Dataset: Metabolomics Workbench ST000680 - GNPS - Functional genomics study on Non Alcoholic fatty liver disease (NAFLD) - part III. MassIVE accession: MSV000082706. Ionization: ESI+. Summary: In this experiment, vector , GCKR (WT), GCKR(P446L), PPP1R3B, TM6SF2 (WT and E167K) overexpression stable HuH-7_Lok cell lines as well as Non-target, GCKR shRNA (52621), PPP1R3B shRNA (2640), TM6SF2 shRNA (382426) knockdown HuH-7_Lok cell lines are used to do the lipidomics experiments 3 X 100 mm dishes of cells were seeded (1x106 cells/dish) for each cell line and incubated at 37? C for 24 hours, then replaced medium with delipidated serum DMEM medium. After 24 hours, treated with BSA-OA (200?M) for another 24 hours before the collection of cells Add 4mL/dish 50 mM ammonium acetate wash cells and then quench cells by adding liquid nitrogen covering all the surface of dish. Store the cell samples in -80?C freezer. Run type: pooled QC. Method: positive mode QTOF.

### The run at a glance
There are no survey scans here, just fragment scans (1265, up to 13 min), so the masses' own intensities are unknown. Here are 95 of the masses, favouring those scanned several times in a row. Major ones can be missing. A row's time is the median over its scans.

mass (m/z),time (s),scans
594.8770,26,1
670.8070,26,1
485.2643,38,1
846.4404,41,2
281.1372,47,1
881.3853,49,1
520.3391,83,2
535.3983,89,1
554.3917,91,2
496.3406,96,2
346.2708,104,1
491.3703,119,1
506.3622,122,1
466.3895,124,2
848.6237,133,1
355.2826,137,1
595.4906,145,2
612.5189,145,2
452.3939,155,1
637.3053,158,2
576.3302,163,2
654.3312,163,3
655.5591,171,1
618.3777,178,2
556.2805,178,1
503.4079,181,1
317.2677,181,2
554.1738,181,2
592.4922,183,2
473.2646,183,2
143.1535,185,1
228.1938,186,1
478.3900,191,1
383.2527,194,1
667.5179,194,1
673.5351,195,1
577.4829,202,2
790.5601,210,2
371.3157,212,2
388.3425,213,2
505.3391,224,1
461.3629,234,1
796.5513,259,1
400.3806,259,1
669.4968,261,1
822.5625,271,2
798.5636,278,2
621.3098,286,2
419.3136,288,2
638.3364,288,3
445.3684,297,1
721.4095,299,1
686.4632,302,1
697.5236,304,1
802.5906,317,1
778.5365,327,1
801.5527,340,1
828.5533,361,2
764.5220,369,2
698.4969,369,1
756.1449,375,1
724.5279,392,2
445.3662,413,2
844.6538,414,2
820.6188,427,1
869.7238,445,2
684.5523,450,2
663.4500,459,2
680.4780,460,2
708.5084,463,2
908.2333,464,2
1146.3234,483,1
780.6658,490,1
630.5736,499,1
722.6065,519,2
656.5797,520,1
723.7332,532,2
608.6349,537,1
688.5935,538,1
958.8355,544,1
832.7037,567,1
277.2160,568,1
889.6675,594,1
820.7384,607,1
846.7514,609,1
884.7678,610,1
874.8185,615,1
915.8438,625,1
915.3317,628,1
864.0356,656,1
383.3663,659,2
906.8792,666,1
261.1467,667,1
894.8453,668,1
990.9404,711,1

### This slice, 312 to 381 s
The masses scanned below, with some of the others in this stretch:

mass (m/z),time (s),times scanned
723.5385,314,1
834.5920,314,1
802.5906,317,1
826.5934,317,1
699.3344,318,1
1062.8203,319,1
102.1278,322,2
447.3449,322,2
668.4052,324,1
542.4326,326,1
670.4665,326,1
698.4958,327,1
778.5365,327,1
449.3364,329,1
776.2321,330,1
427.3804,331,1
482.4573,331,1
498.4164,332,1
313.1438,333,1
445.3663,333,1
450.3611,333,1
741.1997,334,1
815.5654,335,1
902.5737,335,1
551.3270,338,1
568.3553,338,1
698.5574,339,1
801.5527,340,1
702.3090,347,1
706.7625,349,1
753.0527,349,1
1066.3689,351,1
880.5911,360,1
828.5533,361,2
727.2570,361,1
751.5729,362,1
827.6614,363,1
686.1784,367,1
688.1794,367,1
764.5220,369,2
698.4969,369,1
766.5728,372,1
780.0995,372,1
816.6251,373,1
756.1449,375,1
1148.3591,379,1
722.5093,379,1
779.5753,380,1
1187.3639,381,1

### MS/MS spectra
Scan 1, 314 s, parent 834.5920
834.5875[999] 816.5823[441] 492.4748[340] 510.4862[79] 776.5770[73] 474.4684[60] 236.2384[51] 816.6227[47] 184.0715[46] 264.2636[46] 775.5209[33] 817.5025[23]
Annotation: A weak lead: Hex2Cer 32:1;O2, C44H83NO13, [M+H]+.
Peak formulas, by exact mass:
  834.5875 = precursor
  816.5823 = C44H82NO12+ (H2O lost)
  775.5209 = C41H75O13+ (C3H9N lost)
  510.4862 = C32H64NO3+
  492.4748 = C32H62NO2+
  474.4684 = C32H60NO+
  236.2384 = C16H30N+

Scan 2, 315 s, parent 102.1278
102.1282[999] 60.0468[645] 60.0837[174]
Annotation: Tentative composition C6H16N+.

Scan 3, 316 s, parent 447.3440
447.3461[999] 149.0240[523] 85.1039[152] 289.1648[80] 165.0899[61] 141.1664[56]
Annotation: Tentative composition C28H47O4+.
Peak formulas, by exact mass:
  447.3461 = precursor
  165.0899 = C10H13O2+
  149.0240 = C8H5O3+

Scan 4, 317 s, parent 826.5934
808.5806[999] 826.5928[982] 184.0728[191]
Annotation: Likely formula C46H84NO9P ([M+H]+, ion C46H85NO9P+). Class: Glycerophospholipids.
Peak formulas, by exact mass:
  826.5928 = precursor
  808.5806 = C46H83NO8P+ (H2O lost)
  184.0728 = C5H15NO4P+

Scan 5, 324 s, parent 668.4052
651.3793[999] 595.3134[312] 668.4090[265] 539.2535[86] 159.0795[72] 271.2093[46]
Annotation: Neutral losses: NH3 to 651.3793. Tentative formulas, best first: C41H54N3O5+, score 0.26.

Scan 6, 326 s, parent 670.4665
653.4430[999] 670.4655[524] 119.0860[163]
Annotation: Likely formula C40H60O7 ([M+NH4]+, ion C40H64NO7+).
Peak formulas, by exact mass:
  670.4655 = precursor
  653.4430 = C40H61O7+ (NH3 lost)
  119.0860 = C9H11+

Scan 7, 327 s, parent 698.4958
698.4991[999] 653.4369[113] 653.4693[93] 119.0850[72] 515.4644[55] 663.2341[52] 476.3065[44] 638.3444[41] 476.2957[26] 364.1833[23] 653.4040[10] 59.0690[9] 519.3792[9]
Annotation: Neutral losses: C2H7N to 653.4369. Low-mass fragments fit 119.0850 C9H11+.

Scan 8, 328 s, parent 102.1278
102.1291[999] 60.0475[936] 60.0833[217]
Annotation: Tentative composition C6H16N+.

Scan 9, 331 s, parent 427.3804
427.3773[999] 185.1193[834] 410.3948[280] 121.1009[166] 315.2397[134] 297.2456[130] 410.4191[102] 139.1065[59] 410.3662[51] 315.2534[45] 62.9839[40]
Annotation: Composition C26H51O4+; not identified further. This scan alone may not settle the call.

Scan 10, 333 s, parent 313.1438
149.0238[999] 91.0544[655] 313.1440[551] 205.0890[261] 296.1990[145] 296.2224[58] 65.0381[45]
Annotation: [M+H]+ of C19H20O4; probably Benzyl butyl phthalate, CCCCOC(=O)c1ccccc1C(=O)OCc1ccccc1 or a near isomer. Class: Benzene and substituted derivatives.
Peak formulas, by exact mass:
  313.1440 = precursor
  149.0238 = C8H5O3+
  91.0544 = C7H7+
  65.0381 = C5H5+
Possible structures for C19H20O4 [M+H]+ (probability):
  Benzyl butyl phthalate, CCCCOC(=O)c1ccccc1C(=O)OCc1ccccc1: 0.45
  none of these: 0.55

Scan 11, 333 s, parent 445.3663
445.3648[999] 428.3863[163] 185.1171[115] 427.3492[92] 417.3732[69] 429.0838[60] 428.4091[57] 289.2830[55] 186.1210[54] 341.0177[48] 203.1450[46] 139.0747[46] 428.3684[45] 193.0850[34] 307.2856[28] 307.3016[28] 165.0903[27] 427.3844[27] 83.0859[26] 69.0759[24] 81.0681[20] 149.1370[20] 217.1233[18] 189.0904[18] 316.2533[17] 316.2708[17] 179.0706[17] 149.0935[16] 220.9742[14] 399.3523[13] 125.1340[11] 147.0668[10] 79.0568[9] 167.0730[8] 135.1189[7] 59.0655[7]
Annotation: Tentative composition C29H49O3+.

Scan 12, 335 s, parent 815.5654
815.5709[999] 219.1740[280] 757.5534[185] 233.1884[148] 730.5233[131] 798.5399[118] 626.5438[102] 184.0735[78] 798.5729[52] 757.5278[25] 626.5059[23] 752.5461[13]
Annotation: Tentative composition C49H75N4O6+.
Peak formulas, by exact mass:
  815.5709 = precursor
  798.5399 = C49H72N3O6+ (NH3 lost)
  757.5534 = C48H73N2O5+ (CH2N2O lost)
  757.5278 = C46H69N4O5+ (C3H6O lost)
  730.5233 = C46H70N2O5+•
  219.1740 = C15H23O+

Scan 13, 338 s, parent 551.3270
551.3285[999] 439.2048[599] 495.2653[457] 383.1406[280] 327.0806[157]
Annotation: [M+H]+ of C34H47O4P; best candidate, uncertain: bis(2,4-ditert-butylphenyl) phenyl phosphate, CC(C)(C)c1ccc(OP(=O)(Oc2ccccc2)Oc2ccc(C(C)(C)C)cc2C(C)(C)C)c(C(C)(C)C)c1. Class: Organic phosphoric acids and derivatives.
Peak formulas, by exact mass:
  551.3285 = precursor
  495.2653 = C30H40O4P+ (C4H8 lost)
  439.2048 = C26H32O4P+
  383.1406 = C22H24O4P+
Possible structures for C34H47O4P [M+H]+ (probability):
  bis(2,4-ditert-butylphenyl) phenyl phosphate, CC(C)(C)c1ccc(OP(=O)(Oc2ccccc2)Oc2ccc(C(C)(C)C)cc2C(C)(C)C)c(C(C)(C)C)c1: 0.55
  none of these: 0.45

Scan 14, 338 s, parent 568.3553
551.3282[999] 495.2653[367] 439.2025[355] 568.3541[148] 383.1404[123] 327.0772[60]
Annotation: Comes out with scan 13, and the two masses fit one molecule, C34H47O4P, as [M+H]+ there and [M+NH4]+ here. The ion is then C34H51NO4P+.
Peak formulas, by exact mass:
  568.3541 = precursor
  551.3282 = C34H48O4P+ (NH3 lost)
  495.2653 = C30H40O4P+ (C4H11N lost)
  439.2025 = C26H32O4P+
  383.1404 = C22H24O4P+
  327.0772 = C18H16O4P+
Possible structures for C34H47O4P [M+NH4]+ (probability):
  bis(2,4-ditert-butylphenyl) phenyl phosphate, CC(C)(C)c1ccc(OP(=O)(Oc2ccccc2)Oc2ccc(C(C)(C)C)cc2C(C)(C)C)c(C(C)(C)C)c1: 0.22
  CC(C)(C)c1ccc(OP(=O)(Oc2ccc(C(C)(C)C)cc2)Oc2ccc(C(C)(C)C)cc2C(C)(C)C)cc1 (in silico): 0.12
  none of these: 0.66

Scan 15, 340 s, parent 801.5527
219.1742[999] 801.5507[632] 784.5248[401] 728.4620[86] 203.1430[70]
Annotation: [M+NH4]+ of C48H69N3O6; best candidate, uncertain: Irganox 3114, CC(C)(C)c1cc(Cn2c(=O)n(Cc3cc(C(C)(C)C)c(O)c(C(C)(C)C)c3)c(=O)n(Cc3cc(C(C)(C)C)c(O)c(C(C)(C)C)c3)c2=O)cc(C(C)(C)C)c1O. Class: Benzene and substituted derivatives.
Peak formulas, by exact mass:
  801.5507 = precursor
  784.5248 = C48H70N3O6+ (NH3 lost)
  728.4620 = C44H62N3O6+ (C4H11N lost)
  219.1742 = C15H23O+
  203.1430 = C14H19O+
Possible structures for C48H69N3O6 [M+NH4]+ (probability):
  Irganox 3114, CC(C)(C)c1cc(Cn2c(=O)n(Cc3cc(C(C)(C)C)c(O)c(C(C)(C)C)c3)c(=O)n(Cc3cc(C(C)(C)C)c(O)c(C(C)(C)C)c3)c2=O)cc(C(C)(C)C)c1O: 0.66
  none of these: 0.34

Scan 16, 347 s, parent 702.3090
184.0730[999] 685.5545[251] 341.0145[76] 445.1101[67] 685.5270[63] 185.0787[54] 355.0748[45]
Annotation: Tentative formulas, best first: C34H49NNaO13+, score 0.13.

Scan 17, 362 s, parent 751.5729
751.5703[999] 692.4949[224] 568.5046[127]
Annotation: [M+Na]+ of SM 36:2;O2, C41H81N2O6P.
Peak formulas, by exact mass:
  751.5703 = precursor
  692.4949 = C38H72NNaO6P+ (C3H9N lost)

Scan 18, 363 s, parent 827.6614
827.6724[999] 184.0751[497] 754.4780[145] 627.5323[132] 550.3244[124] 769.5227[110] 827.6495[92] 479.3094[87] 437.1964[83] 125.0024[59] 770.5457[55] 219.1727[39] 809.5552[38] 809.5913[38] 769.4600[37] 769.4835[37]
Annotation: Likely formula C47H88NO7P ([M+NH4]+, ion C47H92N2O7P+).

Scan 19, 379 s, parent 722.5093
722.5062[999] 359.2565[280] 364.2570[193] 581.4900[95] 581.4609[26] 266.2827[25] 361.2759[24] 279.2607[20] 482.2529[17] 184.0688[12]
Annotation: Composition C41H73NO7P+; not identified further.

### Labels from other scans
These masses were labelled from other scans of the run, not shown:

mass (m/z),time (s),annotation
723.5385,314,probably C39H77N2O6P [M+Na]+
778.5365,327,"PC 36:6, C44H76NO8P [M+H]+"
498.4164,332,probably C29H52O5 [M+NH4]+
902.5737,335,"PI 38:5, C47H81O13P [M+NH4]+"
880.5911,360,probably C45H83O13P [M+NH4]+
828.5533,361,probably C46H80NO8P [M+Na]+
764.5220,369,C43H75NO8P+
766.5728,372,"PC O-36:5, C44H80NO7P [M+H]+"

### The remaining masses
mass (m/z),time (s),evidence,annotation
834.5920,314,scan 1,"tentatively Hex2Cer 32:1;O2, C44H83NO13 [M+H]+"
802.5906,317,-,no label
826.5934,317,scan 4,probably C46H84NO9P [M+H]+
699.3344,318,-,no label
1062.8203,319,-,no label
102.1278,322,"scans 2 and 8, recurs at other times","tentatively C6H16N+ (perhaps background, or a peak's tail)"
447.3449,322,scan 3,tentatively C28H47O4+
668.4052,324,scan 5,no label
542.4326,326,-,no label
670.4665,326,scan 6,probably C40H60O7 [M+NH4]+
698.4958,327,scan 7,no label
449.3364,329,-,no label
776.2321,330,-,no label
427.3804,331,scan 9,probably C26H51O4+
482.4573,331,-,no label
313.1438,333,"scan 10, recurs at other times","likely Benzyl butyl phthalate or an isomer, C19H20O4 [M+H]+, usually a lab contaminant (perhaps background, or a peak's tail)"
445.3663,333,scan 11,tentatively C29H49O3+
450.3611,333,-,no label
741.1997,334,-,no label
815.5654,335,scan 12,tentatively C49H75N4O6+
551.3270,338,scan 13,"tentatively bis(2,4-ditert-butylphenyl) phenyl phosphate, C34H47O4P [M+H]+, usually a lab contaminant"
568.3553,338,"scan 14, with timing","probably [M+NH4]+ of the molecule that gives 551.3270 (tentatively bis(2,4-ditert-butylphenyl) phenyl phosphate), usually a lab contaminant"
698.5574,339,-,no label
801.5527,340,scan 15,"tentatively Irganox 3114, C48H69N3O6 [M+NH4]+, usually a lab contaminant"
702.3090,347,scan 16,no label
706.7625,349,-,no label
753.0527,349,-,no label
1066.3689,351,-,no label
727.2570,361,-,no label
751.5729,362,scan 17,"SM 36:2;O2, C41H81N2O6P [M+Na]+"
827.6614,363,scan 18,probably C47H88NO7P [M+NH4]+
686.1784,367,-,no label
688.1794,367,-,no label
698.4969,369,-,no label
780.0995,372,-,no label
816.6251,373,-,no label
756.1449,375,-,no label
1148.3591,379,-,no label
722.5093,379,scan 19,probably C41H73NO7P+
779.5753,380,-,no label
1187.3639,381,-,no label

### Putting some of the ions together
- At 338 s, 2 masses probably come from one molecule, tentatively bis(2,4-ditert-butylphenyl) phenyl phosphate (C34H47O4P), usually a lab contaminant: 551.3270 [M+H]+ and 568.3553 [M+NH4]+.